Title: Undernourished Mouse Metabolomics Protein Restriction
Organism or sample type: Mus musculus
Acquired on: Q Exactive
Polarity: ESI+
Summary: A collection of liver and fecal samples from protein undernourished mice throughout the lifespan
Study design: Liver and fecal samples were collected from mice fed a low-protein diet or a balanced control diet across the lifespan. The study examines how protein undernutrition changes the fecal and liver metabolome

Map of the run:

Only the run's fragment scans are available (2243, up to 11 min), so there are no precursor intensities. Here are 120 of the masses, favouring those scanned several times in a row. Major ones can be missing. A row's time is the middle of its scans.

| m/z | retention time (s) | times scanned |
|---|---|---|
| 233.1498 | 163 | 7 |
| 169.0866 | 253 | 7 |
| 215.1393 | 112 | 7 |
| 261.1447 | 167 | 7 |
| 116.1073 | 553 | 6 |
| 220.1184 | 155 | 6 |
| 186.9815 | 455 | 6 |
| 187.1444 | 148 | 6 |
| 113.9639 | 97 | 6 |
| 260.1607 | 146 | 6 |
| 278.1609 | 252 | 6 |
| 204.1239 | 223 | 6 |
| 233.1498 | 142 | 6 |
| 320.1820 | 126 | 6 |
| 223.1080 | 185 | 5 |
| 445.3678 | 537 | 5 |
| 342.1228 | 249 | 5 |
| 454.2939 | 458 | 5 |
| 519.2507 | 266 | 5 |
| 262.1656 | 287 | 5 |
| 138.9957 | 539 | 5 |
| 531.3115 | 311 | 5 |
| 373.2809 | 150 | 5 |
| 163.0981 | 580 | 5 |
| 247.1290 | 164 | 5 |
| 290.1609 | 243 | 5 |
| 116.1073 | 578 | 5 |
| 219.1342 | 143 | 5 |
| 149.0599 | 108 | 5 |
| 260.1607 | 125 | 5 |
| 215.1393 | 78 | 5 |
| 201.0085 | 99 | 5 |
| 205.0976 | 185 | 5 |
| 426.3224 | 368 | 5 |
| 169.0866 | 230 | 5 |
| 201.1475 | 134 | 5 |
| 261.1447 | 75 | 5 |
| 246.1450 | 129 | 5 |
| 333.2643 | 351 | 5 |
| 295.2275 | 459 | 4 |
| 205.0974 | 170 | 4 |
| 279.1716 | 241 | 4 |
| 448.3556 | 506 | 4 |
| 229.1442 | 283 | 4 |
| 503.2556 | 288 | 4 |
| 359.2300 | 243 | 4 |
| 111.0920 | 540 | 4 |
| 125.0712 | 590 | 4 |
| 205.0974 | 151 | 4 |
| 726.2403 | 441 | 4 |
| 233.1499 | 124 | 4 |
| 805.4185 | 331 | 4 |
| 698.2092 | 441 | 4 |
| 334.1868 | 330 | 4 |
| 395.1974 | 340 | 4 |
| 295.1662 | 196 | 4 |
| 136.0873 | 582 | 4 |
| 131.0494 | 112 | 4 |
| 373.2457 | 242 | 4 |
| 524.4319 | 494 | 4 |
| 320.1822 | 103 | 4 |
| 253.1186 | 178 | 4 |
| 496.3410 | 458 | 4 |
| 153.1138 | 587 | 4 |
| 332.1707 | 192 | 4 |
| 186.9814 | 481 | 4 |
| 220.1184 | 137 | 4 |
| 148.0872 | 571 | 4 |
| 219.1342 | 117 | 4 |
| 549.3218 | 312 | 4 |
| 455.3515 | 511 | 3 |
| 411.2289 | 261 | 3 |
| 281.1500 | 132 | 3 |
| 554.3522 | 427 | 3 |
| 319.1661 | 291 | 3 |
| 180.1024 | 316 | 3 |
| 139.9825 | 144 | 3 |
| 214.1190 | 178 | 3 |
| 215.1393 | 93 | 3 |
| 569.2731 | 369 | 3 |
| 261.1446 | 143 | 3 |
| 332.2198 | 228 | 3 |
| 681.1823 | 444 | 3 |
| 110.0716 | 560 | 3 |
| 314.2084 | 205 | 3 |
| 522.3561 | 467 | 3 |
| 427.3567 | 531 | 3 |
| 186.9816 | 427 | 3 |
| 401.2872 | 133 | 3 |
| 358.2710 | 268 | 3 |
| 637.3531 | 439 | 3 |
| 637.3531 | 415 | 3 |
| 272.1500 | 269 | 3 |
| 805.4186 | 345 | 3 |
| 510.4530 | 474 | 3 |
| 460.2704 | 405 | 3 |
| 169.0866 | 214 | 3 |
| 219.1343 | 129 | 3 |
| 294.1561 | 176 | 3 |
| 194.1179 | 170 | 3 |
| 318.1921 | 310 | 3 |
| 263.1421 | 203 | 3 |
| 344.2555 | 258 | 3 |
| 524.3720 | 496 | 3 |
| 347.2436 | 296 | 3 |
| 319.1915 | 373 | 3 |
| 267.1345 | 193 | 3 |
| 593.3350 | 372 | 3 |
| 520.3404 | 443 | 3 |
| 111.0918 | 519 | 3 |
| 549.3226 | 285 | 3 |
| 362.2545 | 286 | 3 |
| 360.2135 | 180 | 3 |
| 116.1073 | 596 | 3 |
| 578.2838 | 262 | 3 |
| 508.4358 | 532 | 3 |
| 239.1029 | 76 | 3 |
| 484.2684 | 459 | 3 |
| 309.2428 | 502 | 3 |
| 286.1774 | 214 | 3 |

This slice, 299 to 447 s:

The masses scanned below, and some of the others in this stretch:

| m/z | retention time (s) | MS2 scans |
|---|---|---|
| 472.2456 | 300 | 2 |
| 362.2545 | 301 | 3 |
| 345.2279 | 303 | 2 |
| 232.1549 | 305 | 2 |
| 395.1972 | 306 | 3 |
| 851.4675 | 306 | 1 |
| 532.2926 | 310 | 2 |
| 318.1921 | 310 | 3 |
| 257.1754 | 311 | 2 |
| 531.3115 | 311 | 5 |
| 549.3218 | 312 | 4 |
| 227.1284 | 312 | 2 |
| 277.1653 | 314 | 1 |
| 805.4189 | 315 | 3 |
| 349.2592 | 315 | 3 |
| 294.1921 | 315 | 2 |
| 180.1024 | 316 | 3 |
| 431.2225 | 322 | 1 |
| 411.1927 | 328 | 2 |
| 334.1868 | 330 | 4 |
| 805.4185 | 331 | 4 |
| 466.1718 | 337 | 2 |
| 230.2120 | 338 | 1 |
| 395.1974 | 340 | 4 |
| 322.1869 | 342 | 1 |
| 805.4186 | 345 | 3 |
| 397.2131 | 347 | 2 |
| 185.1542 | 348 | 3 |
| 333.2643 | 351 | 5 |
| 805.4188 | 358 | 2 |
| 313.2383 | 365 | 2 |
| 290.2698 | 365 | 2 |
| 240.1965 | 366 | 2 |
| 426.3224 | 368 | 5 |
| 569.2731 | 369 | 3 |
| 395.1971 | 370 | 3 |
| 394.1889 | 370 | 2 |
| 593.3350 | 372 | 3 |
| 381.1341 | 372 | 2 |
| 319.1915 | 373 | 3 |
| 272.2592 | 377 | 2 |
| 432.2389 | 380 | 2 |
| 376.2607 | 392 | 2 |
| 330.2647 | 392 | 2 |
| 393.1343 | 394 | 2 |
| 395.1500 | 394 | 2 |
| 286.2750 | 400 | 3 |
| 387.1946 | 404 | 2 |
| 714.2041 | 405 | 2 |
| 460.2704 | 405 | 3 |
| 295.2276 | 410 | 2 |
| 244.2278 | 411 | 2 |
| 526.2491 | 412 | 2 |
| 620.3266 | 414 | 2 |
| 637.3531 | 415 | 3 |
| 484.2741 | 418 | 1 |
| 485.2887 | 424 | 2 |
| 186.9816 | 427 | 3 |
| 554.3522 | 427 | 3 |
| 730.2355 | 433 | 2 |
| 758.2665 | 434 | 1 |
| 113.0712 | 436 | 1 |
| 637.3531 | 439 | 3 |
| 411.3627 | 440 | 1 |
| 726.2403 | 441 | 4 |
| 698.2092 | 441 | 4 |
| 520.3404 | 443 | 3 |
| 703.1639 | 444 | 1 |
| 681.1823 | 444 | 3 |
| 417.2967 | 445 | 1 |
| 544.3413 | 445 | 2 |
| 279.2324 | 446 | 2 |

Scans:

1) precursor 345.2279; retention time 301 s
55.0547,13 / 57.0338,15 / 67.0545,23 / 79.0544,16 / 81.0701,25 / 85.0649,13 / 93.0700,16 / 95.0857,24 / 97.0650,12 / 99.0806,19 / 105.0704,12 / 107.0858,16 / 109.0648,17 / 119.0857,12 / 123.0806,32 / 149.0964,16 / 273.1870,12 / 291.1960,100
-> C18H33O6+; most likely C18H32O6 as [M+H]+. No structure assigned. Estimated probability 0.89.
Possible structures for C18H32O6 [M+H]+ (probability):
delta14-10-PhytoF, CCC(O)C=CC1OC(C(O)CCCCCCCC(=O)O)CC1O: 0.07
FA 18:2+4O, CCC(O)C1CC(O)C(C=CC(O)CCCCCCCC(=O)O)O1: 0.06
delta10-13-PhytoF, CCC1OC(C(O)C=CC(O)CCCCCCCC(=O)O)CC1O: 0.04
delta14-9-PhytoF, CCC(O)C=CC(O)C1CC(O)C(CCCCCCCC(=O)O)O1: 0.04
none of these: 0.79
Peaks:
55.0547: C4H7+
57.0338: C3H5O+
67.0545: C5H7+
79.0544: C6H7+
81.0701: C6H9+
85.0649: C5H9O+
93.0700: C7H9+
95.0857: C7H11+
97.0650: C6H9O+
99.0806: C6H11O+
105.0704: C8H9+
107.0858: C8H11+
109.0648: C7H9O+
119.0857: C9H11+
123.0806: C8H11O+
149.0964: C10H13O+
291.1960: C18H27O3+

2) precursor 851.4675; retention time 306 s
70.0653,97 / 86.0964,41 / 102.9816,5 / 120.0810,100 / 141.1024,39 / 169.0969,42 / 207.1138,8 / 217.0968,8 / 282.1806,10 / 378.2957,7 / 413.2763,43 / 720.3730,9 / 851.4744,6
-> C43H63N8O10+; most likely C43H62N8O10 as [M+H]+. No structure assigned. Estimated probability 0.85.
Possible structures for C43H62N8O10 [M+H]+ (probability):
CC(C)CC(NC(=O)C(CC(C)C)NC(=O)C(C)NC(=O)C1CCCN1C(=O)C(Cc1ccccc1)NC(=O)CNC(=O)C(CO)NC(=O)C(N)Cc1ccccc1)C(=O)O (in silico): 0.10
none of these: 0.90
Peaks:
70.0653: C4H8N+
86.0964: C5H12N+
120.0810: C8H10N+
141.1024: C7H13N2O+
169.0969: C8H13N2O2+
207.1138: C11H15N2O2+
217.0968: C12H13N2O2+
282.1806: C14H24N3O3+
851.4744: C43H63N8O10+ precursor

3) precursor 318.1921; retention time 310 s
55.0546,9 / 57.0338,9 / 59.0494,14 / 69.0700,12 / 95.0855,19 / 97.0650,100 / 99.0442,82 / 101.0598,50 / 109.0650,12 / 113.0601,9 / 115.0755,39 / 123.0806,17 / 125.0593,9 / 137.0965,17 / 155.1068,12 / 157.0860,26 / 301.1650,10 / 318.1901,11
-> Composition C15H28NO6+; not identified further. Estimated probability 0.98.
Peaks:
55.0546: C4H7+
57.0338: C3H5O+
59.0494: C3H7O+
69.0700: C5H9+
95.0855: C7H11+
97.0650: C6H9O+
99.0442: C5H7O2+
101.0598: C5H9O2+
109.0650: C7H9O+
113.0601: C6H9O2+
115.0755: C6H11O2+
123.0806: C8H11O+
125.0593: C7H9O2+
137.0965: C9H13O+
155.1068: C9H15O2+
157.0860: C8H13O3+
301.1650: C15H25O6+
318.1901: C15H28NO6+ precursor

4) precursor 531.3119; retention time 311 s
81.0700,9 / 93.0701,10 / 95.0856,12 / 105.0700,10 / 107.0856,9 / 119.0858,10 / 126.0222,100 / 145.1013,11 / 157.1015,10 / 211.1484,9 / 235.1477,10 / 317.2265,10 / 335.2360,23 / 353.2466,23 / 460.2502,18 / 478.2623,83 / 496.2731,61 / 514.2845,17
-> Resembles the [M+NH4]+ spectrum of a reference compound (CC(CCC(=O)O)C1CCC2C3C(O)CC4CC(NCCS(=O)(=O)O)CCC4(C)C3CC(O)C12C, m/z 533.3255); the precursor differs by -H2. That gives C26H43NO7S ([M+NH4]+). Likely change: two fewer hydrogens (one more ring or double bond). The link is tentative.
Peaks:
81.0700: C6H9+
93.0701: C7H9+
95.0856: C7H11+
105.0700: C8H9+
107.0856: C8H11+
119.0858: C9H11+
126.0222: C2H8NO3S+
145.1013: C11H13+
157.1015: C12H13+
211.1484: C16H19+
478.2623: C26H40NO5S+
496.2731: C26H42NO6S+
514.2845: C26H44NO7S+

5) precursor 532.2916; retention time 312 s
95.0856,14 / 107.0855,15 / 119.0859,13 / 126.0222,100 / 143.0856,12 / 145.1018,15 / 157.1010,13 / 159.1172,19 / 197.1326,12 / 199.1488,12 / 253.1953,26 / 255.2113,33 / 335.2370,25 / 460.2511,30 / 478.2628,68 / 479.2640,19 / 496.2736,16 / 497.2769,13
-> Low-mass fragments fit 159.1172 C12H15+, 157.1010 C12H13+, 145.1018 C11H13+, 143.0856 C11H11+, 119.0859 C9H11+, 107.0855 C8H11+, 95.0856 C7H11+.

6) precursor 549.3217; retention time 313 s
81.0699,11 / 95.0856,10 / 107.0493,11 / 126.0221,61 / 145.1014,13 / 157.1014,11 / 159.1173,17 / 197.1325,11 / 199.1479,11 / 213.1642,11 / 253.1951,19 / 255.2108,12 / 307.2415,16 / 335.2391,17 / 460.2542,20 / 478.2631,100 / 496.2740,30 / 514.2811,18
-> Level 3: related to the [M+NH4]+ ion of Taurocholic acid, CC(CCC(=O)NCCS(=O)(=O)O)C1CCC2C3C(O)CC4CC(O)CCC4(C)C3CC(O)C12C, with +O (+15.9949 Da). Likely C26H45NO8S, observed as [M+NH4]+. The link is tentative.
Peaks:
81.0699: C6H9+
95.0856: C7H11+
107.0493: C7H7O+
126.0221: C2H8NO3S+
145.1014: C11H13+
157.1014: C12H13+
159.1173: C12H15+
197.1325: C15H17+
199.1479: C15H19+
213.1642: C16H21+
478.2631: C26H40NO5S+
496.2740: C26H42NO6S+

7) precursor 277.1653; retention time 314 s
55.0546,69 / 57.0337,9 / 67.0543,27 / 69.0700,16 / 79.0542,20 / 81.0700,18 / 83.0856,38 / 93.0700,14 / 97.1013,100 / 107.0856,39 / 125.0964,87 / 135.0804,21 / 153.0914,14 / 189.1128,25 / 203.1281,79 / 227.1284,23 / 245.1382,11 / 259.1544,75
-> C13H25O6+; most likely C13H24O6 as [M+H]+. No structure assigned. Estimated probability 1.00.
Possible structures for C13H24O6 [M+H]+ (probability):
9-O-(2,3-dihydroxypropyl) 1-O-methyl nonanedioate, COC(=O)CCCCCCCC(=O)OCC(O)CO (in silico): 0.14
none of these: 0.86
Peaks:
55.0546: C4H7+
57.0337: C3H5O+
67.0543: C5H7+
69.0700: C5H9+
79.0542: C6H7+
81.0700: C6H9+
83.0856: C6H11+
93.0700: C7H9+
97.1013: C7H13+
107.0856: C8H11+
125.0964: C8H13O+
135.0804: C9H11O+
189.1128: C9H17O4+
203.1281: C10H19O4+
227.1284: C12H19O4+
245.1382: C12H21O5+
259.1544: C13H23O5+

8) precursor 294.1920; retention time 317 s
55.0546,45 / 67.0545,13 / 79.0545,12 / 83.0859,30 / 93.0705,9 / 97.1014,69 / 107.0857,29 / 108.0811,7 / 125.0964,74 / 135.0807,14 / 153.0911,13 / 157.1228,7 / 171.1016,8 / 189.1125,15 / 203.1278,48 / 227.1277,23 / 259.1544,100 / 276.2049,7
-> Appears at about the same time as scan 7, and the two masses fit one molecule, C13H24O6, as [M+H]+ there and [M+NH4]+ here. The ion is then C13H28NO6+.
Possible structures for C13H24O6 [M+NH4]+ (probability):
9-O-(2,3-dihydroxypropyl) 1-O-methyl nonanedioate, COC(=O)CCCCCCCC(=O)OCC(O)CO (in silico): 0.09
COC(=O)CCCCCCCC(=O)OC(CO)CO (in silico): 0.03
none of these: 0.88
Peaks:
55.0546: C4H7+
67.0545: C5H7+
79.0545: C6H7+
83.0859: C6H11+
93.0705: C7H9+
97.1014: C7H13+
107.0857: C8H11+
125.0964: C8H13O+
135.0807: C9H11O+
153.0911: C9H13O2+
157.1228: C9H17O2+
189.1125: C9H17O4+
203.1278: C10H19O4+
227.1277: C12H19O4+
259.1544: C13H23O5+

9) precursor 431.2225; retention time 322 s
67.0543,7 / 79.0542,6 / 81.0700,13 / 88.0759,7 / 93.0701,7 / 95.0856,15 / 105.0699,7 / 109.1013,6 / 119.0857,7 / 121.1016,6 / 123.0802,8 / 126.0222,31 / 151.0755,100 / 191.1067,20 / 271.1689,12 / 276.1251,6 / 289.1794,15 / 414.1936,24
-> C20H35N2O6S+; most likely C20H31NO6S as [M+NH4]+. No structure assigned. Estimated probability 0.96.
Possible structures for C20H31NO6S [M+NH4]+ (probability):
Cc1c(O)cc2c(c1C)OC(C)(CCCC(C)C(=O)NCCS(=O)(=O)O)CC2 (in silico): 0.13
none of these: 0.87
Peaks:
67.0543: C5H7+
79.0542: C6H7+
81.0700: C6H9+
88.0759: C4H10NO+
93.0701: C7H9+
95.0856: C7H11+
105.0699: C8H9+
109.1013: C8H13+
119.0857: C9H11+
121.1016: C9H13+
123.0802: C8H11O+
126.0222: C2H8NO3S+
151.0755: C9H11O2+
191.1067: C12H15O2+
271.1689: C18H23O2+
289.1794: C18H25O3+
414.1936: C20H32NO6S+

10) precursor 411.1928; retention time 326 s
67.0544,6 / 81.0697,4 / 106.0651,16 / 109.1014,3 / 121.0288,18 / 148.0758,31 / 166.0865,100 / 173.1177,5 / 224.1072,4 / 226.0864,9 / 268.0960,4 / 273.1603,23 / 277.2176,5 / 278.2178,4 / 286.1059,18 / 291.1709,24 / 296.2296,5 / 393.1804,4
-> C23H27N2O5+; most likely C23H26N2O5 as [M+H]+. No structure assigned. Estimated probability 0.83. Likely class: Benzene and substituted derivatives.
Peaks:
67.0544: C5H7+
106.0651: C7H8N+
121.0288: C7H5O2+
148.0758: C9H10NO+
166.0865: C9H12NO2+
173.1177: C9H17O3+
224.1072: C15H14NO+
226.0864: C14H12NO2+
268.0960: C16H14NO3+
273.1603: C16H21N2O2+
291.1709: C16H23N2O3+

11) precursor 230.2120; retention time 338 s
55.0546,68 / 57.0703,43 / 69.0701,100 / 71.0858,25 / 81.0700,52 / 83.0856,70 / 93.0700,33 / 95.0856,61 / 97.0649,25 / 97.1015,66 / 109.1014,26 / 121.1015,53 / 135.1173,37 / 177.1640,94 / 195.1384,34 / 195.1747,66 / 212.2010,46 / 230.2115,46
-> C13H28NO2+; most likely C13H27NO2 as [M+H]+. No structure assigned. Estimated probability 0.81. Likely class: Fatty Acyls.
Possible structures for C13H27NO2 [M+H]+ (probability):
NC(=O)CCCCCCCCCCCCO (in silico): 0.07
13-amino-tridecanoic acid, NCCCCCCCCCCCCC(=O)O: 0.05
12-aminotridecanoic acid, CC(N)CCCCCCCCCCC(=O)O: 0.05
none of these: 0.83
Peaks:
55.0546: C4H7+
57.0703: C4H9+
69.0701: C5H9+
71.0858: C5H11+
81.0700: C6H9+
83.0856: C6H11+
93.0700: C7H9+
95.0856: C7H11+
97.0649: C6H9O+
97.1015: C7H13+
109.1014: C8H13+
121.1015: C9H13+
135.1173: C10H15+
177.1640: C13H21+
195.1747: C13H23O+
212.2010: C13H26NO+
230.2115: C13H28NO2+ precursor

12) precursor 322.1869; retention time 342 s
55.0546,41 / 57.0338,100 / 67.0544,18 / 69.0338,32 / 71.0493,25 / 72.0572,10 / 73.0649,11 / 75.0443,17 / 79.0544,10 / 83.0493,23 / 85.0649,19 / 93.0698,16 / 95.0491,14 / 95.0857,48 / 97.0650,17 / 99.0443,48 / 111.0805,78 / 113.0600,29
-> C14H28NO7+; most likely C14H24O7 as [M+NH4]+. No structure assigned. Estimated probability 0.97.
Possible structures for C14H24O7 [M+NH4]+ (probability):
OCC(COCC1CO1)(COCC1CO1)COCC1CO1: 0.07
1,2,4-tris(oxiran-2-ylmethoxy)pentan-3-ol, CC(OCC1CO1)C(O)C(COCC1CO1)OCC1CO1: 0.03
none of these: 0.90
Peaks:
55.0546: C4H7+
57.0338: C3H5O+
67.0544: C5H7+
69.0338: C4H5O+
71.0493: C4H7O+
73.0649: C4H9O+
75.0443: C3H7O2+
79.0544: C6H7+
83.0493: C5H7O+
85.0649: C5H9O+
93.0698: C7H9+
95.0491: C6H7O+
95.0857: C7H11+
97.0650: C6H9O+
99.0443: C5H7O2+
111.0805: C7H11O+
113.0600: C6H9O2+

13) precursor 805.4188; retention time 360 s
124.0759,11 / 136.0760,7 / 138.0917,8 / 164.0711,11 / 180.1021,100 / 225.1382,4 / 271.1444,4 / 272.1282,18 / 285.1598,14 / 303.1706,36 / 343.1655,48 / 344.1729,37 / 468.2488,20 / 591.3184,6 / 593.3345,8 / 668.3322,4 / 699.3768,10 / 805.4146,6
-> Low-mass fragments fit 138.0917 C8H12NO+, 136.0760 C8H10NO+, 124.0759 C7H10NO+.

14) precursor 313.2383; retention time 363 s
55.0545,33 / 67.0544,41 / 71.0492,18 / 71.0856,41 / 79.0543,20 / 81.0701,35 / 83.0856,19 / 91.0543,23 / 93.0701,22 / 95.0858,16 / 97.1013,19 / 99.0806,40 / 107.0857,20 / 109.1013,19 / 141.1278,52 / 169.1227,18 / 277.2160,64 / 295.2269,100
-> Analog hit: FA 18:1;O2 | [M+H-H2O]+ | delta +15.9949 | +O. Ion formula C18H33O4+. The formula is firmer than the structure.
Peaks:
55.0545: C4H7+
67.0544: C5H7+
71.0492: C4H7O+
71.0856: C5H11+
79.0543: C6H7+
81.0701: C6H9+
83.0856: C6H11+
91.0543: C7H7+
93.0701: C7H9+
95.0858: C7H11+
97.1013: C7H13+
99.0806: C6H11O+
107.0857: C8H11+
109.1013: C8H13+
169.1227: C10H17O2+
277.2160: C18H29O2+
295.2269: C18H31O3+

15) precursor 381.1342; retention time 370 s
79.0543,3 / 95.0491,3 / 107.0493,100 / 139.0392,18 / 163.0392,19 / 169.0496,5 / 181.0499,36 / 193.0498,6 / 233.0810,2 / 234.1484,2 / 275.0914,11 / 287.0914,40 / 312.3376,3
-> C22H21O6+; most likely C22H20O6 as [M+H]+. No structure assigned. Estimated probability 0.99. Likely class: Diarylheptanoids.
Possible structures for C22H20O6 [M+H]+ (probability):
O=C(CCc1ccc(O)cc1)c1c(O)cc(O)c(Cc2ccccc2O)c1O (in silico): 0.17
CC(=O)c1c(O)c(Cc2ccccc2O)c(O)c(Cc2ccccc2O)c1O: 0.04
none of these: 0.79
Peaks:
107.0493: C7H7O+
139.0392: C7H7O3+
163.0392: C9H7O3+
169.0496: C8H9O4+
181.0499: C9H9O4+
193.0498: C10H9O4+
275.0914: C15H15O5+
287.0914: C16H15O5+

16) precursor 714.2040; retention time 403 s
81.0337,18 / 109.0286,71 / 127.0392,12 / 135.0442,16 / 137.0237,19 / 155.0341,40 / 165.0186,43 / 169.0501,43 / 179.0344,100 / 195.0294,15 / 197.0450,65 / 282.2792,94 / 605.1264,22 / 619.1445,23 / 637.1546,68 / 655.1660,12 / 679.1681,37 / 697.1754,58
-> C34H36NO16+; most likely C34H32O16 as [M+NH4]+. No structure assigned. Estimated probability 0.97. Likely class: Benzopyrans.
Peaks:
81.0337: C5H5O+
109.0286: C6H5O2+
127.0392: C6H7O3+
135.0442: C8H7O2+
137.0237: C7H5O3+
155.0341: C7H7O4+
165.0186: C8H5O4+
169.0501: C8H9O4+
179.0344: C9H7O4+
195.0294: C9H7O5+
197.0450: C9H9O5+
619.1445: C32H27O13+
637.1546: C32H29O14+
655.1660: C32H31O15+
679.1681: C34H31O15+
697.1754: C34H33O16+

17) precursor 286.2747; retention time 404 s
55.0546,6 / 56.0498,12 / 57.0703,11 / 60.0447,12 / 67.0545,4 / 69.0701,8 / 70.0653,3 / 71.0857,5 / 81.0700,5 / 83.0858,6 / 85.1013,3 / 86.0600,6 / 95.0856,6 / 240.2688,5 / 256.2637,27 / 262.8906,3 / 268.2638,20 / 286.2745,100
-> Composition C17H36NO2+; not identified further. Estimated probability 1.00. Likely class: Organooxygen compounds.
Peaks:
55.0546: C4H7+
56.0498: C3H6N+
57.0703: C4H9+
60.0447: C2H6NO+
67.0545: C5H7+
69.0701: C5H9+
70.0653: C4H8N+
71.0857: C5H11+
81.0700: C6H9+
83.0858: C6H11+
85.1013: C6H13+
86.0600: C4H8NO+
95.0856: C7H11+
240.2688: C16H34N+
256.2637: C16H34NO+
268.2638: C17H34NO+
286.2745: C17H36NO2+ precursor

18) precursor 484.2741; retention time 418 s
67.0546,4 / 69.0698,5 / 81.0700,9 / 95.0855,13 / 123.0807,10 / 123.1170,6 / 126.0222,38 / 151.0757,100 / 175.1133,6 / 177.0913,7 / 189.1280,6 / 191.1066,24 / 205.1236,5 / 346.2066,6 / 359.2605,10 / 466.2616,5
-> C25H42NO6S+; most likely C25H41NO6S as [M+H]+. No structure assigned. Estimated probability 0.99. Likely class: Prenol lipids.
Possible structures for C25H41NO6S [M+H]+ (probability):
Cc1c(O)cc2c(c1C)OC(C)(CCCC(C)CCCC(C)C(=O)NCCS(=O)(=O)O)CC2 (in silico): 0.20
none of these: 0.80
Peaks:
67.0546: C5H7+
69.0698: C5H9+
81.0700: C6H9+
95.0855: C7H11+
123.0807: C8H11O+
123.1170: C9H15+
126.0222: C2H8NO3S+
151.0757: C9H11O2+
177.0913: C11H13O2+
189.1280: C13H17O+
191.1066: C12H15O2+
205.1236: C13H17O2+
346.2066: C17H32NO4S+
359.2605: C20H39O3S+
466.2616: C25H40NO5S+

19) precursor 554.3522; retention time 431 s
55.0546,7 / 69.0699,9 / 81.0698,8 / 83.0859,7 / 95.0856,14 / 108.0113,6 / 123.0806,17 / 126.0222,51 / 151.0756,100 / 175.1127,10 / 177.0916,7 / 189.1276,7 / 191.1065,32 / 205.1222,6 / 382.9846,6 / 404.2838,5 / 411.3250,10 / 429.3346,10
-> C30H52NO6S+; most likely C30H51NO6S as [M+H]+. No structure assigned. Estimated probability 0.96. Likely class: Prenol lipids.
Possible structures for C30H51NO6S [M+H]+ (probability):
Cc1c(O)cc2c(c1C)OC(C)(CCCC(C)CCCC(C)CCCC(C)C(=O)NCCS(=O)(=O)O)CC2 (in silico): 0.20
none of these: 0.80
Peaks:
55.0546: C4H7+
69.0699: C5H9+
81.0698: C6H9+
83.0859: C6H11+
95.0856: C7H11+
108.0113: C2H6NO2S+
123.0806: C8H11O+
126.0222: C2H8NO3S+
151.0756: C9H11O2+
175.1127: C12H15O+
177.0916: C11H13O2+
189.1276: C13H17O+
191.1065: C12H15O2+
205.1222: C13H17O2+
404.2838: C21H42NO4S+
411.3250: C28H43O2+

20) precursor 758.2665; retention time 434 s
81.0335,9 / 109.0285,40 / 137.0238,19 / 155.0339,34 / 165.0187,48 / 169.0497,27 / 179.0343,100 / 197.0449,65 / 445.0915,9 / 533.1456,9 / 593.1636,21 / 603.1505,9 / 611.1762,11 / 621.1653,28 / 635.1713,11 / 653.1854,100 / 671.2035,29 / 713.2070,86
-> Mass differences fit C2H7N to 713.2070. Low-mass fragments fit 109.0285 C6H5O2+, 81.0335 C5H5O+.

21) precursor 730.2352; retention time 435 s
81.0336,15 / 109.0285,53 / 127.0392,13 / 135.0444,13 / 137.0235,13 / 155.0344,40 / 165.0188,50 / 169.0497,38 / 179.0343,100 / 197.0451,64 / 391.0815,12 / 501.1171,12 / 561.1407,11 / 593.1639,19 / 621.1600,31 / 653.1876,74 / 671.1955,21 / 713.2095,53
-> C35H40NO16+; most likely C35H36O16 as [M+NH4]+. No structure assigned. Estimated probability 0.97.
Peaks:
81.0336: C5H5O+
109.0285: C6H5O2+
127.0392: C6H7O3+
135.0444: C8H7O2+
137.0235: C7H5O3+
155.0344: C7H7O4+
165.0188: C8H5O4+
169.0497: C8H9O4+
179.0343: C9H7O4+
197.0451: C9H9O5+
391.0815: C22H15O7+
593.1639: C31H29O12+
621.1600: C32H29O13+
653.1876: C33H33O14+
671.1955: C33H35O15+
713.2095: C35H37O16+

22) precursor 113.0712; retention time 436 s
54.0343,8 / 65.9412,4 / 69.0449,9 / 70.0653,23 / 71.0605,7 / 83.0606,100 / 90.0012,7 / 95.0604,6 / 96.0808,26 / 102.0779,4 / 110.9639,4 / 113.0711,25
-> Composition C5H9N2O+; not identified further. Estimated probability 1.00.
Possible structures for C5H8N2O [M+H]+ (probability):
2H-pyrimidin-1-ylmethanol, OCN1C=CC=NC1: 0.24
N#CCCN1COC1 (in silico): 0.03
none of these: 0.73
Peaks:
54.0343: C3H4N+
69.0449: C3H5N2+
70.0653: C4H8N+
71.0605: C3H7N2+
83.0606: C4H7N2+
95.0604: C5H7N2+
113.0711: C5H9N2O+ precursor

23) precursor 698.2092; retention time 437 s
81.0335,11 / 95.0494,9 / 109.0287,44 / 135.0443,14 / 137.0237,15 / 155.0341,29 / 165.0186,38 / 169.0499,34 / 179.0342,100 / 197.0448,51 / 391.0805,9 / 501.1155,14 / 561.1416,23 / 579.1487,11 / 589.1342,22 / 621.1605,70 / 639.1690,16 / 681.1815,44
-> C34H36NO15+; most likely C34H32O15 as [M+NH4]+. No structure assigned. Estimated probability 0.99. Likely class: Benzopyrans.
Possible structures for C34H32O15 [M+NH4]+ (probability):
COC(=O)C12Oc3c(c(O)cc(C)c3-c3ccc4c(c3O)C(O)=C3C(=O)CC(C)C(O)C3(C(=O)OC)O4)C(O)=C1C(=O)CCC2OC(C)=O: 0.06
COC(=O)C12Oc3cc(C)c(-c4ccc(O)c5c4OC4(C(=O)OC)C(C(=O)CC(C)C4OC(C)=O)C5=O)c(O)c3C(=O)C1C(=O)CCC2O: 0.06
none of these: 0.88
Peaks:
81.0335: C5H5O+
95.0494: C6H7O+
109.0287: C6H5O2+
135.0443: C8H7O2+
137.0237: C7H5O3+
155.0341: C7H7O4+
165.0186: C8H5O4+
169.0499: C8H9O4+
179.0342: C9H7O4+
197.0448: C9H9O5+
391.0805: C22H15O7+
561.1416: C30H25O11+
579.1487: C30H27O12+
589.1342: C31H25O12+
621.1605: C32H29O13+
639.1690: C32H31O14+
681.1815: C34H33O15+

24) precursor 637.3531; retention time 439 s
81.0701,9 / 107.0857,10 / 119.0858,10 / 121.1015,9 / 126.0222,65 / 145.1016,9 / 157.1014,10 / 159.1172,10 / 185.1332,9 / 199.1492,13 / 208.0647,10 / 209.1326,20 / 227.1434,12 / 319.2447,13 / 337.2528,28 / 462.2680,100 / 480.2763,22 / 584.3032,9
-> C33H53N2O8S+; most likely C33H49NO8S as [M+NH4]+. No structure assigned. Estimated probability 0.94. Likely class: Steroids and steroid derivatives.
Possible structures for C33H49NO8S [M+NH4]+ (probability):
CC(CCC(=O)NCCS(=O)(=O)O)C1CCC2C3C(O)CC4CC(OC(=O)c5ccccc5)CCC4(C)C3CC(O)C12C (in silico): 0.19
CC(CCC(=O)NCCS(=O)(=O)O)C1CCC2C3C(O)CC4CC(O)CCC4(C)C3CC(OC(=O)c3ccccc3)C12C (in silico): 0.03
none of these: 0.78
Peaks:
81.0701: C6H9+
107.0857: C8H11+
119.0858: C9H11+
121.1015: C9H13+
126.0222: C2H8NO3S+
145.1016: C11H13+
157.1014: C12H13+
159.1172: C12H15+
185.1332: C14H17+
199.1492: C15H19+
208.0647: C7H14NO4S+
227.1434: C16H19O+
319.2447: C21H35S+
462.2680: C26H40NO4S+
584.3032: C33H46NO6S+

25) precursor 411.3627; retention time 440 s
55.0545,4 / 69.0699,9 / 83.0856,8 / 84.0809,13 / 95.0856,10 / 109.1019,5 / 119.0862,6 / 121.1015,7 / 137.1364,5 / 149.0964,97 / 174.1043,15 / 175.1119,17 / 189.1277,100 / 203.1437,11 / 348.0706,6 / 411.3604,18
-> Formula only (level 4): ion C29H47O+; adduct uncertain.
Peaks:
55.0545: C4H7+
69.0699: C5H9+
83.0856: C6H11+
95.0856: C7H11+
109.1019: C8H13+
119.0862: C9H11+
121.1015: C9H13+
149.0964: C10H13O+
174.1043: C12H14O+•
175.1119: C12H15O+
189.1277: C13H17O+
203.1437: C14H19O+
411.3604: C29H47O+ precursor

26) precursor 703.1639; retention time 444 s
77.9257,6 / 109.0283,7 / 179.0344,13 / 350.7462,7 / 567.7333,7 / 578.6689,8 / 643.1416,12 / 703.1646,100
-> Comes out with scan 23, and the two masses fit one molecule, C34H32O15, as [M+NH4]+ there and [M+Na]+ here. So this ion is probably C34H32NaO15+.
Peaks:
109.0283: C6H5O2+
179.0344: C9H7O4+
643.1416: C32H28NaO13+
703.1646: C34H32NaO15+ precursor

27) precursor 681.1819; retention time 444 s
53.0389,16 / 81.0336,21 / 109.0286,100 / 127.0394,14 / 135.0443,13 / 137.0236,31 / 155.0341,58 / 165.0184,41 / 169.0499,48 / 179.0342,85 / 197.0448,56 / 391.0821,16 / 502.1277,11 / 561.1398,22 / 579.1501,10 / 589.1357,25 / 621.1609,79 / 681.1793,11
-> Appears at about the same time as scan 23, and together they fit one molecule, C34H32O15, as [M+NH4]+ there and [M+H]+ here. So this ion is probably C34H33O15+.
Peaks:
53.0389: C4H5+
81.0336: C5H5O+
109.0286: C6H5O2+
127.0394: C6H7O3+
135.0443: C8H7O2+
137.0236: C7H5O3+
155.0341: C7H7O4+
165.0184: C8H5O4+
169.0499: C8H9O4+
179.0342: C9H7O4+
197.0448: C9H9O5+
391.0821: C22H15O7+
502.1277: C28H22O9+•
561.1398: C30H25O11+
579.1501: C30H27O12+
589.1357: C31H25O12+
621.1609: C32H29O13+
681.1793: C34H33O15+ precursor

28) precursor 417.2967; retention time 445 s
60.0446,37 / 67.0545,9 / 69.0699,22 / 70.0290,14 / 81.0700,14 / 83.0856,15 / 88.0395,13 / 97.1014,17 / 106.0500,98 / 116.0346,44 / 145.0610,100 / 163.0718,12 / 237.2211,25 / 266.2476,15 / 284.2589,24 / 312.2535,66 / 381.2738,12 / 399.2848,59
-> C21H41N2O6+; most likely C21H40N2O6 as [M+H]+. No structure assigned. Estimated probability 0.97. Likely class: Carboxylic acids and derivatives.
Possible structures for C21H40N2O6 [M+H]+ (probability):
CCCCCCCCCCCCCC(O)CC(=O)NCC(=O)NC(CO)C(=O)O (in silico): 0.15
CC(C)CCCCCCCCCCC(O)CC(=O)NCC(=O)NC(CO)C(=O)O (in silico): 0.06
none of these: 0.79
Peaks:
60.0446: C2H6NO+
67.0545: C5H7+
69.0699: C5H9+
70.0290: C3H4NO+
81.0700: C6H9+
83.0856: C6H11+
88.0395: C3H6NO2+
97.1014: C7H13+
106.0500: C3H8NO3+
116.0346: C4H6NO3+
145.0610: C5H9N2O3+
163.0718: C5H11N2O4+
237.2211: C16H29O+
266.2476: C17H32NO+
284.2589: C17H34NO2+
312.2535: C18H34NO3+
381.2738: C21H37N2O4+
399.2848: C21H39N2O5+

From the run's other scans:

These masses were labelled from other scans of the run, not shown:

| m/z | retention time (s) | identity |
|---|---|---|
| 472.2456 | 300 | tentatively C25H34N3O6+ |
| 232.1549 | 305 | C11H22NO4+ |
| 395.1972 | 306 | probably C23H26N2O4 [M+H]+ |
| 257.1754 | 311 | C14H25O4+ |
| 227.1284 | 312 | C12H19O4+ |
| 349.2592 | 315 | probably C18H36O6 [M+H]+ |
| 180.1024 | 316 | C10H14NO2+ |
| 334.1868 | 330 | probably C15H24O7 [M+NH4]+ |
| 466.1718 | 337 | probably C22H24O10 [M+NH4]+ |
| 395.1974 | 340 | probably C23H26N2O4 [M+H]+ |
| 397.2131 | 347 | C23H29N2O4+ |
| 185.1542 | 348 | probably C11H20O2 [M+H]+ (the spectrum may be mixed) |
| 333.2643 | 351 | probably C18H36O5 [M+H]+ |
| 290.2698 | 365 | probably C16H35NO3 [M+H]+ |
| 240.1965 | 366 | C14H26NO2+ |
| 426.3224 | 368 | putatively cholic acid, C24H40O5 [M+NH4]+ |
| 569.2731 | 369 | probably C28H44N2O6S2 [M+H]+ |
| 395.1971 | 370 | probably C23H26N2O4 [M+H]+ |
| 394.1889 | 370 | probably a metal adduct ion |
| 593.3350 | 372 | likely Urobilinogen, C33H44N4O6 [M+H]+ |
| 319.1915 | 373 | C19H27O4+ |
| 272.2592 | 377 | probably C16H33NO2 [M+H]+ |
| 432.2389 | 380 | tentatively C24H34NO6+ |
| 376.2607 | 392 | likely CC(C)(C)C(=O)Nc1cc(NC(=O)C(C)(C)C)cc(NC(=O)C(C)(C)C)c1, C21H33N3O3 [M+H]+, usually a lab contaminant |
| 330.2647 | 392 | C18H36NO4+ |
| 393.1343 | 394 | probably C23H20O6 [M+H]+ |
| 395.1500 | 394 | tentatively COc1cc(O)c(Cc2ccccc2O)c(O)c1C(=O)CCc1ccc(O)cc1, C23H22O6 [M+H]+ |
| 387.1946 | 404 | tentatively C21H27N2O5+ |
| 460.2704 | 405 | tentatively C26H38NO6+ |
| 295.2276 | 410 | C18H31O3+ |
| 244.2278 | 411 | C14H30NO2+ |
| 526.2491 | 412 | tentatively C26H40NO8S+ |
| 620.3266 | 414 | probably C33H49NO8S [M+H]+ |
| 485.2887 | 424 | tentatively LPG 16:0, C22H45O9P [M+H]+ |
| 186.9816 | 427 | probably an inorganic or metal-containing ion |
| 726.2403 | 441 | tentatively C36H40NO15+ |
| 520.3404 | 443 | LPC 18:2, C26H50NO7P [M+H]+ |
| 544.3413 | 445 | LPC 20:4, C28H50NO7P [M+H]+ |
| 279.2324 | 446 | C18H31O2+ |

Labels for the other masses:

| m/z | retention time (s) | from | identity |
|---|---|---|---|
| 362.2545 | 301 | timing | probably [M+NH4]+ of the molecule that gives 345.2279 (C18H32O6) |
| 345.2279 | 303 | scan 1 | probably C18H32O6 [M+H]+ |
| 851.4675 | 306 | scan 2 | probably C43H62N8O10 [M+H]+ |
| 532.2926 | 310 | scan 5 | unlabelled |
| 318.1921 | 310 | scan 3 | C15H28NO6+ |
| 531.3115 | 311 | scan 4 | probably C26H43NO7S [M+NH4]+ |
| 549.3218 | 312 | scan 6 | probably C26H45NO8S [M+NH4]+ |
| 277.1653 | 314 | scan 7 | probably C13H24O6 [M+H]+ |
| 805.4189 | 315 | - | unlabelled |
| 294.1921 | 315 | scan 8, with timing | probably [M+NH4]+ of the molecule that gives 277.1653 (C13H24O6) |
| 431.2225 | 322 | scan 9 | probably C20H31NO6S [M+NH4]+ |
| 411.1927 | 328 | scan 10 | probably C23H26N2O5 [M+H]+ |
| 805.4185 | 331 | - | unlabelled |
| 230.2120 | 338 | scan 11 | probably C13H27NO2 [M+H]+ |
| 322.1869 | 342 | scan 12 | probably C14H24O7 [M+NH4]+ |
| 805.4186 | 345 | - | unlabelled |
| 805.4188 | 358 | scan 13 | unlabelled |
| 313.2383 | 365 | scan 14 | C18H33O4+ |
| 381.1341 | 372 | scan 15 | probably C22H20O6 [M+H]+ |
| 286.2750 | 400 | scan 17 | C17H36NO2+ |
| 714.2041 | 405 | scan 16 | probably C34H32O16 [M+NH4]+ |
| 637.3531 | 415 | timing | probably [M+NH4]+ of the molecule that gives 620.3266 (C33H49NO8S) |
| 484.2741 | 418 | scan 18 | probably C25H41NO6S [M+H]+ |
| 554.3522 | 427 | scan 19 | probably C30H51NO6S [M+H]+ |
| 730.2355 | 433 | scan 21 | probably C35H36O16 [M+NH4]+ |
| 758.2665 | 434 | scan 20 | unlabelled |
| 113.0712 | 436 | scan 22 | C5H9N2O+ |
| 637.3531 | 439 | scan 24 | probably C33H49NO8S [M+NH4]+ |
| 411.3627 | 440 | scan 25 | C29H47O+ |
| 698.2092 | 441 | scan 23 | probably C34H32O15 [M+NH4]+ |
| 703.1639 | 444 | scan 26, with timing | probably [M+Na]+ of the molecule that gives 698.2092 (C34H32O15) |
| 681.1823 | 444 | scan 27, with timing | probably [M+H]+ of the molecule that gives 698.2092 (C34H32O15) |
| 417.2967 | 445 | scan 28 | probably C21H40N2O6 [M+H]+ |

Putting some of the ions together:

- At 303 s, 2 masses probably come from one molecule, C18H32O6: 345.2279 [M+H]+ and 362.2545 [M+NH4]+.
- At 314 s, 2 masses probably come from one molecule, C13H24O6: 277.1653 [M+H]+ and 294.1921 [M+NH4]+.
- At 414 s, 2 masses probably come from one molecule, C33H49NO8S: 620.3266 [M+H]+ and 637.3531 [M+NH4]+.
- At 441 s, 3 masses probably come from one molecule, C34H32O15: 698.2092 [M+NH4]+, 681.1823 [M+H]+ and 703.1639 [M+Na]+.